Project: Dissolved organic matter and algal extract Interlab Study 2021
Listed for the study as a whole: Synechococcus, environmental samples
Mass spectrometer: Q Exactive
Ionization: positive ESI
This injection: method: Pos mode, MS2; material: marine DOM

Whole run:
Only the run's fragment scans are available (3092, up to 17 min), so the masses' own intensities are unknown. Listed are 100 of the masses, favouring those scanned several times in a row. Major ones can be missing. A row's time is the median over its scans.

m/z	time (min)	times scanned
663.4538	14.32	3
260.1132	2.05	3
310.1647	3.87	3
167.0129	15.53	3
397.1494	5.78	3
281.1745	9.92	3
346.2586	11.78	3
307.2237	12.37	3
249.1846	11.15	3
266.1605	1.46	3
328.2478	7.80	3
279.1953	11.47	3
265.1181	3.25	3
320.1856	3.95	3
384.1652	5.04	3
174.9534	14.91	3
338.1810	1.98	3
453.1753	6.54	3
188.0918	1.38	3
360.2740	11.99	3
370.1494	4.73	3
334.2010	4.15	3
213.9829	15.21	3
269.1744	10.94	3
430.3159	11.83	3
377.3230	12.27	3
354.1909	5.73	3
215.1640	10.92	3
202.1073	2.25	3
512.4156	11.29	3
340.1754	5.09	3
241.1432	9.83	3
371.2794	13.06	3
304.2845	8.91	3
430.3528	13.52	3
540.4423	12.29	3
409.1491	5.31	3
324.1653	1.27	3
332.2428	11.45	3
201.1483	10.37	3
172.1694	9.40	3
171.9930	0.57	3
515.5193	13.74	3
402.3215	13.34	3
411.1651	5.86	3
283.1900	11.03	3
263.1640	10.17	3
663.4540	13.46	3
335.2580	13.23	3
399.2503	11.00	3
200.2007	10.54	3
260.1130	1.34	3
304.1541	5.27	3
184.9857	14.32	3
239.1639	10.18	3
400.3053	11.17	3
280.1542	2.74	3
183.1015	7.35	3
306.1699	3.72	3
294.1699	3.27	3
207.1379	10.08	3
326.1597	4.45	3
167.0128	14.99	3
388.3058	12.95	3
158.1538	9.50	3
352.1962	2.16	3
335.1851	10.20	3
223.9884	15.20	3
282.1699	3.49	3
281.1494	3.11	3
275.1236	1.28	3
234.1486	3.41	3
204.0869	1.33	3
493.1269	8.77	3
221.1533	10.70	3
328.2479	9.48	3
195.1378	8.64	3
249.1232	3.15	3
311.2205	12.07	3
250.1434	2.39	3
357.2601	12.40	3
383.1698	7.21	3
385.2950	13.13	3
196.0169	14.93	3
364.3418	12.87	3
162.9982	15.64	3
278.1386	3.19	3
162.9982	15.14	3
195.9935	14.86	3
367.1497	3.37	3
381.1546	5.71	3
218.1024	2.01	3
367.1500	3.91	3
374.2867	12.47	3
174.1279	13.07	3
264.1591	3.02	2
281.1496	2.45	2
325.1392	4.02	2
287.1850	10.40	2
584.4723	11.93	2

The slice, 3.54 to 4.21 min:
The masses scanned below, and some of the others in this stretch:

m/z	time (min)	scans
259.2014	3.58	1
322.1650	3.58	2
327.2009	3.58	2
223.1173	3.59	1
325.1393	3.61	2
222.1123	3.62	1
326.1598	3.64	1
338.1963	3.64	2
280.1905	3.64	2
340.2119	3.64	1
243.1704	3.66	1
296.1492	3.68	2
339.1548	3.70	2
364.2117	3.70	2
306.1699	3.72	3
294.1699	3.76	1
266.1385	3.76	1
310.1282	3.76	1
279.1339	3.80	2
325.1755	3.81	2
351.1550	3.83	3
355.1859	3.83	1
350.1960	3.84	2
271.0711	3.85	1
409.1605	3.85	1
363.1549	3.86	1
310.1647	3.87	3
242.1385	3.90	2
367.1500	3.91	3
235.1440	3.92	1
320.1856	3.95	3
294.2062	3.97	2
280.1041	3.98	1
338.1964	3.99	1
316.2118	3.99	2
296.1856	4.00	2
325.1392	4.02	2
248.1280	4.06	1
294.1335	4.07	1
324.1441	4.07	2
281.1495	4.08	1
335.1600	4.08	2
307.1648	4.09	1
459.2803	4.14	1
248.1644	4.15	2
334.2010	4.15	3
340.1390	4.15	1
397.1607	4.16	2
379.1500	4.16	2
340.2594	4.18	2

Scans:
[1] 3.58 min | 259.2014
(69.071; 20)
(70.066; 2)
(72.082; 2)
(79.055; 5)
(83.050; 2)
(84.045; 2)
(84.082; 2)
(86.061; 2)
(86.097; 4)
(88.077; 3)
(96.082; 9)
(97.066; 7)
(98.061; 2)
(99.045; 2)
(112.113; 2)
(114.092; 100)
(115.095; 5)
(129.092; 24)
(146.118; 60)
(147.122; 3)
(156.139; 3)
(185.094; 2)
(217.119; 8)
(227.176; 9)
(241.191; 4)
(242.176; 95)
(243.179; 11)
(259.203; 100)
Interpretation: C13H27N2O3+; most likely C13H26N2O3 as [M+H]+. No structure assigned. Class: Fatty Acyls.
Fragment ions: 69.071: C5H9+; 79.055: C6H7+; 96.082: C6H10N+; 97.066: C6H9O+; 114.092: C6H12NO+; 129.092: C7H13O2+; 146.118: C7H16NO2+; 227.176: C12H23N2O2+ loss of CH4O; 241.191: C13H25N2O2+ loss of H2O; 242.176: C13H24NO3+ loss of NH3; 259.203: precursor
Possible structures for C13H26N2O3 [M+H]+ (probability): methyl 6-(6-aminohexanoylamino)hexanoate, COC(=O)CCCCCNC(=O)CCCCCN (in silico) (14%); something else (86%)

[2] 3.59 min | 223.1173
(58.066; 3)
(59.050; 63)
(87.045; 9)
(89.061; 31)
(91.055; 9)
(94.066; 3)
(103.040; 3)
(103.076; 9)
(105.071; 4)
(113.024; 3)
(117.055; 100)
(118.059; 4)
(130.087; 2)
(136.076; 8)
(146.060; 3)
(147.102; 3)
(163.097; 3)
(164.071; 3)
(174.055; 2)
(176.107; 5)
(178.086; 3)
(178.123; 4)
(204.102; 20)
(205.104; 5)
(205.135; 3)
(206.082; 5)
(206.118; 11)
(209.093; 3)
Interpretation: C9H19O6+; most likely C9H18O6 as [M+H]+. No structure assigned.
Fragment ions: 59.050: C3H7O+; 87.045: C4H7O2+; 89.061: C4H9O2+; 91.055: C7H7+; 103.076: C5H11O2+; 117.055: C5H9O3+

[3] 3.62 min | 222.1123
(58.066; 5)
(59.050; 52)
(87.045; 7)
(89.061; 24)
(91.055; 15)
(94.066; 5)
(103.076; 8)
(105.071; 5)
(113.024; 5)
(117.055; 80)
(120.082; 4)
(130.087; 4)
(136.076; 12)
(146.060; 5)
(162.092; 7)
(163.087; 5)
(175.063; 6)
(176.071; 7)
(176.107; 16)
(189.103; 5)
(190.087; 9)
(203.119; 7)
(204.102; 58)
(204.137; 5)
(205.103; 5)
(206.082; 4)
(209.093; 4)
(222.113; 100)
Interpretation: C12H16NO3+; most likely C12H15NO3 as [M+H]+. No structure assigned.
Fragment ions: 58.066: C3H8N+; 59.050: C3H7O+; 87.045: C4H7O2+; 91.055: C7H7+; 94.066: C6H8N+; 103.076: C5H11O2+; 105.071: C8H9+; 113.024: C5H5O3+; 117.055: C5H9O3+; 120.082: C8H10N+; 130.087: C6H12NO2+ loss of C6H4O; 136.076: C8H10NO+ loss of C4H6O2; 146.060: C9H8NO+ loss of C3H8O2; 162.092: C10H12NO+ loss of C2H4O2; 176.071: C10H10NO2+ loss of C2H6O; 176.107: C11H14NO+ loss of CH2O2; 190.087: C11H12NO2+ loss of CH4O; 204.102: C12H14NO2+ loss of H2O; 206.082: C11H12NO3+ loss of CH4; 222.113: precursor

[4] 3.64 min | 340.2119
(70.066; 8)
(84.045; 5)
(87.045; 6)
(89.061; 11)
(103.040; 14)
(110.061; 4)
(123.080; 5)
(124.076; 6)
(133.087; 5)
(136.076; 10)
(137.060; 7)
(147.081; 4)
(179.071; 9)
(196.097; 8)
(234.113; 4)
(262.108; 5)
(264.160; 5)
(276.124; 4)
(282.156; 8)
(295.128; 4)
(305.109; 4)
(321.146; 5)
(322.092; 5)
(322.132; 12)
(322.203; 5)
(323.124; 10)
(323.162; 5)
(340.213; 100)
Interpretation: The ion is C18H30NO5+.
Fragment ions: 70.066: C4H8N+; 84.045: C4H6NO+; 87.045: C4H7O2+; 103.040: C4H7O3+; 110.061: C6H8NO+; 124.076: C7H10NO+; 136.076: C8H10NO+; 137.060: C8H9O2+; 147.081: C10H11O+; 179.071: C10H11O3+; 196.097: C10H14NO3+; 264.160: C15H22NO3+ loss of C3H8O2; 322.203: C18H28NO4+ loss of H2O; 340.213: precursor

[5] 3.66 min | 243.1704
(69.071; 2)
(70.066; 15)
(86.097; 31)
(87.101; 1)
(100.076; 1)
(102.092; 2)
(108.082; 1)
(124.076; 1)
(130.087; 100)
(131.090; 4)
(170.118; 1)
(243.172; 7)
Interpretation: C12H23N2O3+; most likely C12H22N2O3 as [M+H]+. No structure assigned. Class: Carboxylic acids and derivatives.
Fragment ions: 70.066: C4H8N+; 86.097: C5H12N+; 130.087: C6H12NO2+; 243.172: precursor

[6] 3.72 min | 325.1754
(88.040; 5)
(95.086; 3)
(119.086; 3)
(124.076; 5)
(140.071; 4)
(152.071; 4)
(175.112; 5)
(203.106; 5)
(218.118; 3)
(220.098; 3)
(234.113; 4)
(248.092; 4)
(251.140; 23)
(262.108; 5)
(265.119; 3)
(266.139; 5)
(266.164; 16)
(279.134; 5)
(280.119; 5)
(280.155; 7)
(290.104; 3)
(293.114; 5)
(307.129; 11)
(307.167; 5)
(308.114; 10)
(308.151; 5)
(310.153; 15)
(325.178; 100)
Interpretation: Best ion formula, uncertain: C16H25N2O5+.
Fragment ions: 88.040: C3H6NO2+; 95.086: C7H11+; 119.086: C9H11+; 124.076: C7H10NO+; 140.071: C7H10NO2+; 152.071: C8H10NO2+; 175.112: C12H15O+; 218.118: C13H16NO2+; 220.098: C12H14NO3+; 234.113: C13H16NO3+ loss of C3H9NO2; 248.092: C13H14NO4+; 251.140: C13H19N2O3+ loss of C3H6O2; 262.108: C14H16NO4+; 265.119: C13H17N2O4+ loss of C3H8O; 266.164: C14H22N2O3+•; 279.134: C14H19N2O4+ loss of C2H6O; 280.119: C14H18NO5+ loss of C2H7N; 280.155: C15H22NO4+ loss of CH3NO; 307.167: C16H23N2O4+ loss of H2O; 308.151: C16H22NO5+ loss of NH3; 310.153: C15H22N2O5+•; 325.178: precursor

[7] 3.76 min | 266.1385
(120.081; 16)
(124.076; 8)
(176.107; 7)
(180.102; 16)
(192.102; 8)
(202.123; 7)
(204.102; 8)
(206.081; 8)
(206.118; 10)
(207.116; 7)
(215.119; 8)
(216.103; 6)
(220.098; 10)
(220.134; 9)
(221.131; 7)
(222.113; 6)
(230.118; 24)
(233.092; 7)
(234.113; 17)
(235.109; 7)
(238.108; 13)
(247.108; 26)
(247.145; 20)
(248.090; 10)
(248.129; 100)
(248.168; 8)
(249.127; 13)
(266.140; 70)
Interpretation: The ion is C14H20NO4+.
Fragment ions: 120.081: C8H10N+; 124.076: C7H10NO+; 176.107: C11H14NO+ loss of C3H6O3; 180.102: C10H14NO2+ loss of C4H6O2; 192.102: C11H14NO2+ loss of C3H6O2; 202.123: C13H16NO+ loss of CH2O2 + H2O; 204.102: C12H14NO2+ loss of C2H6O2; 206.081: C11H12NO3+ loss of C3H8O; 206.118: C12H16NO2+ loss of C2H4O2; 216.103: C13H14NO2+; 220.098: C12H14NO3+ loss of C2H6O; 220.134: C13H18NO2+ loss of CH2O2; 222.113: C12H16NO3+ loss of C2H4O; 230.118: C14H16NO2+ loss of 2 H2O; 234.113: C13H16NO3+ loss of CH4O; 238.108: C12H16NO4+ loss of C2H4; 248.129: C14H18NO3+ loss of H2O; 266.140: precursor

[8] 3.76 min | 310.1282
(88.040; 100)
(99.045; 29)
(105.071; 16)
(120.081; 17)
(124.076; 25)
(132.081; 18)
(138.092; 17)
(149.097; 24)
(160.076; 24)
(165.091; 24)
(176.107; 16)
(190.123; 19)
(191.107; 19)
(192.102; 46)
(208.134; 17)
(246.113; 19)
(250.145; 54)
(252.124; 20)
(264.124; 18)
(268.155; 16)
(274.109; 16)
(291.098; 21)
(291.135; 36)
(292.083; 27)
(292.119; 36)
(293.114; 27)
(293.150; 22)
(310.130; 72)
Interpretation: C15H20NO6+; most likely C15H19NO6 as [M+H]+. No structure assigned.
Fragment ions: 88.040: C3H6NO2+; 99.045: C5H7O2+; 105.071: C8H9+; 120.081: C8H10N+; 124.076: C7H10NO+; 132.081: C9H10N+; 138.092: C8H12NO+; 149.097: C10H13O+; 160.076: C10H10NO+; 165.091: C10H13O2+; 176.107: C11H14NO+; 190.123: C12H16NO+; 191.107: C12H15O2+; 192.102: C11H14NO2+; 208.134: C12H18NO2+; 246.113: C14H16NO3+ loss of CH2O2 + H2O; 252.124: C13H18NO4+ loss of C2H2O2; 264.124: C14H18NO4+ loss of CH2O2; 274.109: C15H16NO4+ loss of 2 H2O; 292.119: C15H18NO5+ loss of H2O; 310.130: precursor

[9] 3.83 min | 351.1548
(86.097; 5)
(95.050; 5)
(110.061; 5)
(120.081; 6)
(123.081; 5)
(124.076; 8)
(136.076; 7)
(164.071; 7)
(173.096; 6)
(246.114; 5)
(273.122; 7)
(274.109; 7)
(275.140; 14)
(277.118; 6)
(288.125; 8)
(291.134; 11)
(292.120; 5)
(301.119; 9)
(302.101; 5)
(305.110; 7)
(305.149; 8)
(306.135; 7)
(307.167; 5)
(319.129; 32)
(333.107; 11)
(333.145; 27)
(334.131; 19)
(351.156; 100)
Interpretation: The ion is C17H23N2O6+.
Fragment ions: 86.097: C5H12N+; 95.050: C6H7O+; 110.061: C6H8NO+; 120.081: C8H10N+; 124.076: C7H10NO+; 136.076: C8H10NO+; 164.071: C9H10NO2+; 173.096: C12H13O+; 246.114: C14H16NO3+; 273.122: C12H19NO6+•; 274.109: C15H16NO4+ loss of C2H7NO2; 275.140: C15H19N2O3+ loss of C2H4O3; 288.125: C16H18NO4+ loss of CH5NO2; 292.120: C15H18NO5+ loss of C2H5NO; 301.119: C16H17N2O4+; 306.135: C16H20NO5+ loss of CH3NO; 307.167: C16H23N2O4+ loss of CO2; 319.129: C16H19N2O5+ loss of CH4O; 333.145: C17H21N2O5+ loss of H2O; 334.131: C17H20NO6+ loss of NH3; 351.156: precursor

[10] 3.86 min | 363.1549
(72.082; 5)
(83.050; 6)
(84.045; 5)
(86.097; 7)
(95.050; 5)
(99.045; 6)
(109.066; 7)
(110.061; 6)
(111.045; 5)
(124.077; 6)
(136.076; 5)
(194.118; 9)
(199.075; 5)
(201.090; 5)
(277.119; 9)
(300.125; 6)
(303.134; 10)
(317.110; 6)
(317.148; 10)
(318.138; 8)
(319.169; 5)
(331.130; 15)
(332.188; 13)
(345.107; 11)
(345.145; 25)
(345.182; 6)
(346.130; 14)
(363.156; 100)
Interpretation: Best ion formula, uncertain: C18H23N2O6+.
Fragment ions: 72.082: C4H10N+; 83.050: C5H7O+; 84.045: C4H6NO+; 86.097: C5H12N+; 95.050: C6H7O+; 99.045: C5H7O2+; 109.066: C7H9O+; 110.061: C6H8NO+; 111.045: C6H7O2+; 124.077: C7H10NO+; 136.076: C8H10NO+; 194.118: C11H16NO2+; 277.119: C14H17N2O4+ loss of C4H6O2; 300.125: C17H18NO4+ loss of CH5NO2; 331.130: C17H19N2O5+ loss of CH4O; 345.145: C18H21N2O5+ loss of H2O; 346.130: C18H20NO6+ loss of NH3; 363.156: precursor

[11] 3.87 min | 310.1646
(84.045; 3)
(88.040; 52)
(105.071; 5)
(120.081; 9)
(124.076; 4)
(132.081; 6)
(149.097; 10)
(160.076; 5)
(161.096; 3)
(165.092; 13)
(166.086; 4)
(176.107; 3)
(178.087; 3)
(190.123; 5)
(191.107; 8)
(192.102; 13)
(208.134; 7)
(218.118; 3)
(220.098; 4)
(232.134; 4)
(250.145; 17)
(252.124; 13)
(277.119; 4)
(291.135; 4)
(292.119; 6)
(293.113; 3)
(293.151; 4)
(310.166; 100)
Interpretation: The ion is C16H24NO5+.
Fragment ions: 84.045: C4H6NO+; 88.040: C3H6NO2+; 105.071: C8H9+; 120.081: C8H10N+; 124.076: C7H10NO+; 132.081: C9H10N+; 149.097: C10H13O+; 160.076: C10H10NO+; 161.096: C11H13O+; 165.092: C10H13O2+; 166.086: C9H12NO2+; 176.107: C11H14NO+; 178.087: C10H12NO2+; 190.123: C12H16NO+; 191.107: C12H15O2+; 192.102: C11H14NO2+; 208.134: C12H18NO2+; 218.118: C13H16NO2+ loss of C3H8O3; 220.098: C12H14NO3+ loss of C4H10O2; 232.134: C14H18NO2+ loss of C2H6O3; 250.145: C14H20NO3+ loss of C2H4O2; 252.124: C13H18NO4+ loss of C3H6O; 310.166: precursor

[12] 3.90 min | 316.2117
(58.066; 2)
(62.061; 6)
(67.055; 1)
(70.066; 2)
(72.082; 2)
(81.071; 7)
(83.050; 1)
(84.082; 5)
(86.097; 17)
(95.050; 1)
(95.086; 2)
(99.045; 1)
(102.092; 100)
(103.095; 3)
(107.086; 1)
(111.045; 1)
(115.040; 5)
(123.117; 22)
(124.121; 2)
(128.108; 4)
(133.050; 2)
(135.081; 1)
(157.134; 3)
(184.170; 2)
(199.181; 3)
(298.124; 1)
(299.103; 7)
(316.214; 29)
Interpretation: C16H30NO5+; most likely C16H29NO5 as [M+H]+. No structure assigned. Class: Fatty Acyls.
Fragment ions: 62.061: C2H8NO+; 81.071: C6H9+; 84.082: C5H10N+; 86.097: C5H12N+; 102.092: C5H12NO+; 115.040: C5H7O3+; 123.117: C9H15+; 316.214: precursor
Possible structures for C16H29NO5 [M+H]+ (probability): COC(=O)CCC(=O)OCCN1C(C)(C)CC(O)CC1(C)C (10%); CC1(C)CC(OC(=O)CCCC(=O)O)CC(C)(C)N1CCO (in silico) (4%); COC(=O)CCC(=O)OC1CC(C)(C)N(CCO)C(C)(C)C1 (in silico) (4%); something else (82%)

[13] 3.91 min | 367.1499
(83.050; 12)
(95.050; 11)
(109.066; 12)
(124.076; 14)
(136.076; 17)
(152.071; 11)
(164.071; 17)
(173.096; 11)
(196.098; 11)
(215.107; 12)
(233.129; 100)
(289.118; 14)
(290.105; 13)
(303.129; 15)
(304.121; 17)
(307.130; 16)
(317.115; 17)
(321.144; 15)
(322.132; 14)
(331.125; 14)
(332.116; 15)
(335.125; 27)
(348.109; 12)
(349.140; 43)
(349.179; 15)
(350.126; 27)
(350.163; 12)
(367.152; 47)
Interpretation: C17H23N2O7+; most likely C17H22N2O7 as [M+H]+. No structure assigned.
Fragment ions: 83.050: C5H7O+; 95.050: C6H7O+; 109.066: C7H9O+; 124.076: C7H10NO+; 136.076: C8H10NO+; 152.071: C8H10NO2+; 164.071: C9H10NO2+; 173.096: C12H13O+; 196.098: C10H14NO3+; 215.107: C14H15O2+; 233.129: C13H17N2O2+; 289.118: C12H19NO7+•; 290.105: C15H16NO5+ loss of C2H7NO2; 304.121: C16H18NO5+ loss of CH5NO2; 307.130: C15H19N2O5+ loss of C2H4O2; 317.115: C16H17N2O5+; 332.116: C17H18NO6+ loss of H2O + NH3; 335.125: C16H19N2O6+ loss of CH4O; 349.140: C17H21N2O6+ loss of H2O; 350.126: C17H20NO7+ loss of NH3; 367.152: precursor

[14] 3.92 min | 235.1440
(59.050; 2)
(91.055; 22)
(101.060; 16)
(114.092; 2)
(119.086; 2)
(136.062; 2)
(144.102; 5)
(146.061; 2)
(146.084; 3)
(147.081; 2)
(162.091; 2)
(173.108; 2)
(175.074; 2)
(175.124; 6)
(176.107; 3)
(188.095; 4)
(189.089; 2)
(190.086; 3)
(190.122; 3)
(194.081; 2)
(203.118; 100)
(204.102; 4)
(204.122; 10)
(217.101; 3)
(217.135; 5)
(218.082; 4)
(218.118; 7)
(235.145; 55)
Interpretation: C13H19N2O2+; most likely C13H18N2O2 as [M+H]+. No structure assigned.
Fragment ions: 91.055: C7H7+; 101.060: C5H9O2+; 144.102: C7H14NO2+ loss of C6H5N; 175.124: C11H15N2+ loss of C2H4O2; 203.118: C12H15N2O+ loss of CH4O; 204.102: C12H14NO2+ loss of CH5N; 217.135: C13H17N2O+ loss of H2O; 218.118: C13H16NO2+ loss of NH3; 235.145: precursor

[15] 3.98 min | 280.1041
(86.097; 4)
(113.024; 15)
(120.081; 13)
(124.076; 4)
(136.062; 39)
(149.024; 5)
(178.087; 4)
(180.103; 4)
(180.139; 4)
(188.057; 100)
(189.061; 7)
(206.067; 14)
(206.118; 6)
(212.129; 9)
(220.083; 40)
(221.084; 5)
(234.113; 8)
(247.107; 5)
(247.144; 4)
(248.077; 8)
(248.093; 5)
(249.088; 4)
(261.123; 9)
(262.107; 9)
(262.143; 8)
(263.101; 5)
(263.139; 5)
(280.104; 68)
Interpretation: C11H14N5O4+; most likely C11H13N5O4 as [M+H]+. No structure assigned. Class: Carboxylic acids and derivatives.
Fragment ions: 113.024: C5H5O3+; 120.081: C8H10N+; 136.062: C5H6N5+; 149.024: C8H5O3+; 188.057: C8H6N5O+ loss of C3H8O3; 280.104: precursor
Possible structures for C11H13N5O4 [M+H]+ (probability): COC(=O)CC(Nc1ncnc2nc[nH]c12)C(=O)OC (in silico) (17%); something else (83%)

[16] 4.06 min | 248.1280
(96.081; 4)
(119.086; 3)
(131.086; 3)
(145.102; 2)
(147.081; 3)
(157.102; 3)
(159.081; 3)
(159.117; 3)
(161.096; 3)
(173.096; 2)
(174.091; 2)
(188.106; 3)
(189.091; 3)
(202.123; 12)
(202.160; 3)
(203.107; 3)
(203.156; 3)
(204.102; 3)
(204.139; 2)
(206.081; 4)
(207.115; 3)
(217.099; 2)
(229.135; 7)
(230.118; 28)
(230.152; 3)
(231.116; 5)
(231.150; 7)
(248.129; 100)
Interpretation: The ion is C14H18NO3+. Possibly formed in the source.
Fragment ions: 96.081: C6H10N+; 119.086: C9H11+; 131.086: C10H11+; 147.081: C10H11O+; 157.102: C12H13+ loss of C2H5NO3; 159.081: C11H11O+ loss of C3H7NO2; 159.117: C12H15+ loss of C2H3NO3; 161.096: C11H13O+ loss of C3H5NO2; 173.096: C12H13O+ loss of C2H5NO2; 174.091: C11H12NO+ loss of C3H6O2; 189.091: C12H13O2+ loss of C2H5NO; 202.123: C13H16NO+ loss of CH2O2; 203.107: C13H15O2+ loss of CH3NO; 204.139: C13H18NO+ loss of CO2; 206.081: C11H12NO3+ loss of C3H6; 230.118: C14H16NO2+ loss of H2O; 248.129: precursor

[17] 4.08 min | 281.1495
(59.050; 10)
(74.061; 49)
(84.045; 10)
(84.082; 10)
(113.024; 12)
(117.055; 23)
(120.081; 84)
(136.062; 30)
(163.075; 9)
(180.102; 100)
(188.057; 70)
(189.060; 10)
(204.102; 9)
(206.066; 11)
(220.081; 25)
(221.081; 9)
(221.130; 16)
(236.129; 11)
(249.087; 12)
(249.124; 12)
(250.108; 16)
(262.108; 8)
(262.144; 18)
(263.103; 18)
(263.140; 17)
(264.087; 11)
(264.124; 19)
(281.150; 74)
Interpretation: C14H21N2O4+; most likely C14H20N2O4 as [M+H]+. No structure assigned. Class: Carboxylic acids and derivatives.
Fragment ions: 59.050: C3H7O+; 74.061: C3H8NO+; 84.045: C4H6NO+; 84.082: C5H10N+; 113.024: C5H5O3+; 117.055: C5H9O3+; 120.081: C8H10N+; 163.075: C10H11O2+; 180.102: C10H14NO2+; 204.102: C12H14NO2+ loss of C2H7NO2; 221.130: C12H17N2O2+ loss of C2H4O2; 236.129: C13H18NO3+ loss of CH3NO; 249.124: C13H17N2O3+ loss of CH4O; 250.108: C13H16NO4+ loss of CH5N; 263.140: C14H19N2O3+ loss of H2O; 264.124: C14H18NO4+ loss of NH3; 281.150: precursor

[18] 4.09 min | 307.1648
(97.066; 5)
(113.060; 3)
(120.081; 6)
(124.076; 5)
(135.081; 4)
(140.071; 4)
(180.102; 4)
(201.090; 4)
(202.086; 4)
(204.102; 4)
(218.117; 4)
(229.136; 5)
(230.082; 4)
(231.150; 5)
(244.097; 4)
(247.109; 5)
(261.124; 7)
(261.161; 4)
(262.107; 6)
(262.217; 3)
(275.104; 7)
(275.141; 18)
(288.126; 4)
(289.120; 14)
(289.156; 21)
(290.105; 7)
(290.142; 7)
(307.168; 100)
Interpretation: The ion is C16H23N2O4+.
Fragment ions: 97.066: C6H9O+; 113.060: C6H9O2+; 120.081: C8H10N+; 124.076: C7H10NO+; 140.071: C7H10NO2+; 180.102: C10H14NO2+; 202.086: C12H12NO2+; 204.102: C12H14NO2+; 230.082: C13H12NO3+; 231.150: C14H19N2O+ loss of C2H4O3; 247.109: C13H15N2O3+ loss of C3H8O; 261.124: C14H17N2O3+ loss of C2H6O; 261.161: C15H21N2O2+ loss of CH2O2; 275.141: C15H19N2O3+ loss of CH4O; 289.156: C16H21N2O3+ loss of H2O; 307.168: precursor

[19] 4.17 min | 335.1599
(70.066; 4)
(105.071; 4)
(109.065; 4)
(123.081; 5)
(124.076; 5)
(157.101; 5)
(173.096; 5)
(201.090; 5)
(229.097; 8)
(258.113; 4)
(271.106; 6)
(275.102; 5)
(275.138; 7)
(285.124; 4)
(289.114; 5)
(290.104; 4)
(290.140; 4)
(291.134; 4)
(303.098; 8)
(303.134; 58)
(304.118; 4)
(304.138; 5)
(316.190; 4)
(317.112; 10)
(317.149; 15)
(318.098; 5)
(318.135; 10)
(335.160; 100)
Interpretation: The ion is C17H23N2O5+.
Fragment ions: 70.066: C4H8N+; 105.071: C8H9+; 109.065: C7H9O+; 124.076: C7H10NO+; 157.101: C12H13+; 173.096: C12H13O+; 258.113: C15H16NO3+ loss of C2H7NO2; 285.124: C16H17N2O3+; 290.104: C15H16NO5+ loss of C2H7N; 290.140: C16H20NO4+ loss of CH3NO; 303.134: C16H19N2O4+ loss of CH4O; 304.118: C16H18NO5+ loss of CH5N; 318.135: C17H20NO5+ loss of NH3; 335.160: precursor

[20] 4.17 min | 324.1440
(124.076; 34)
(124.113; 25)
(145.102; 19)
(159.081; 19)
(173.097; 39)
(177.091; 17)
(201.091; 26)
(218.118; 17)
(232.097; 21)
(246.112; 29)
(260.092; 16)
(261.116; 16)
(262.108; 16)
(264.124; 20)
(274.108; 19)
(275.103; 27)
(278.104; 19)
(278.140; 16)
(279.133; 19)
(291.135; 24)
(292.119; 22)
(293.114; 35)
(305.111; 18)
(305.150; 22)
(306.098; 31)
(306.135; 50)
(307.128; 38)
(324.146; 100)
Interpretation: The ion is C16H22NO6+.
Fragment ions: 124.076: C7H10NO+; 124.113: C8H14N+; 159.081: C11H11O+; 173.097: C12H13O+; 177.091: C11H13O2+; 201.091: C13H13O2+; 218.118: C13H16NO2+; 232.097: C13H14NO3+ loss of C3H8O3; 260.092: C14H14NO4+; 262.108: C14H16NO4+ loss of C2H6O2; 264.124: C14H18NO4+ loss of C2H4O2; 274.108: C15H16NO4+; 278.104: C14H16NO5+ loss of C2H6O; 278.140: C15H20NO4+ loss of CH2O2; 292.119: C15H18NO5+ loss of CH4O; 306.135: C16H20NO5+ loss of H2O; 324.146: precursor

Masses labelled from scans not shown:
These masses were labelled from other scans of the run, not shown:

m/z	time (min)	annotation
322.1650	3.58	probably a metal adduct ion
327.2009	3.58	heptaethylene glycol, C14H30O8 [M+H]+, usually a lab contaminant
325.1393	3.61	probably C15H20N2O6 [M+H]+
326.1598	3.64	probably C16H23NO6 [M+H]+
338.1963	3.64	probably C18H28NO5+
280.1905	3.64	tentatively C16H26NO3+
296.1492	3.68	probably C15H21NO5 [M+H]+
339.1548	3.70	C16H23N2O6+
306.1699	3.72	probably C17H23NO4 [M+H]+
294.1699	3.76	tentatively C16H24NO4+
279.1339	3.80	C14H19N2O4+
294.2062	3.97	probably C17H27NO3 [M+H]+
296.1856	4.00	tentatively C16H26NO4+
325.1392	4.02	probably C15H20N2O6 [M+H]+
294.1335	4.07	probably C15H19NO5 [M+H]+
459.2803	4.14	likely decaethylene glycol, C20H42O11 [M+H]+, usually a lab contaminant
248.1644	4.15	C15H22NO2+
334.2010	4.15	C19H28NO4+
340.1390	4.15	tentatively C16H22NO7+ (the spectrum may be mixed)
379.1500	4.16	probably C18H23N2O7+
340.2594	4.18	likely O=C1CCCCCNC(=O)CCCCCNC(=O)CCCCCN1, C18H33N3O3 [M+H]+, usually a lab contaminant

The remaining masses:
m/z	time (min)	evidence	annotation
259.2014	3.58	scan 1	probably C13H26N2O3 [M+H]+
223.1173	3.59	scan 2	probably C9H18O6 [M+H]+
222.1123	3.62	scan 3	probably C12H15NO3 [M+H]+
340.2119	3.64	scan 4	C18H30NO5+
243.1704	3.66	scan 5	probably C12H22N2O3 [M+H]+
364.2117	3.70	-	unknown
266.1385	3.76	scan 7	C14H20NO4+
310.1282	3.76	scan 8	probably C15H19NO6 [M+H]+
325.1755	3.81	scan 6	tentatively C16H25N2O5+
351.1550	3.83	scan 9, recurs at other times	C17H23N2O6+ (perhaps background, or a peak's tail)
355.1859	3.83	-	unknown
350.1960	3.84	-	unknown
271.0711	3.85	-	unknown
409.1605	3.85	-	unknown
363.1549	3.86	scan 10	tentatively C18H23N2O6+
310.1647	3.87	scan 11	C16H24NO5+
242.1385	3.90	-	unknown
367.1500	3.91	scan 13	probably C17H22N2O7 [M+H]+
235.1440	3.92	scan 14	probably C13H18N2O2 [M+H]+
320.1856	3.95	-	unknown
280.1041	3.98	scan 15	probably C11H13N5O4 [M+H]+
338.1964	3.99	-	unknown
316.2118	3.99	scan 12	probably C16H29NO5 [M+H]+
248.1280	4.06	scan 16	C14H18NO3+
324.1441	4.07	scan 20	C16H22NO6+
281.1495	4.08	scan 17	probably C14H20N2O4 [M+H]+
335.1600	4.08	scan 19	C17H23N2O5+
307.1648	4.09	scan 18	C16H23N2O4+
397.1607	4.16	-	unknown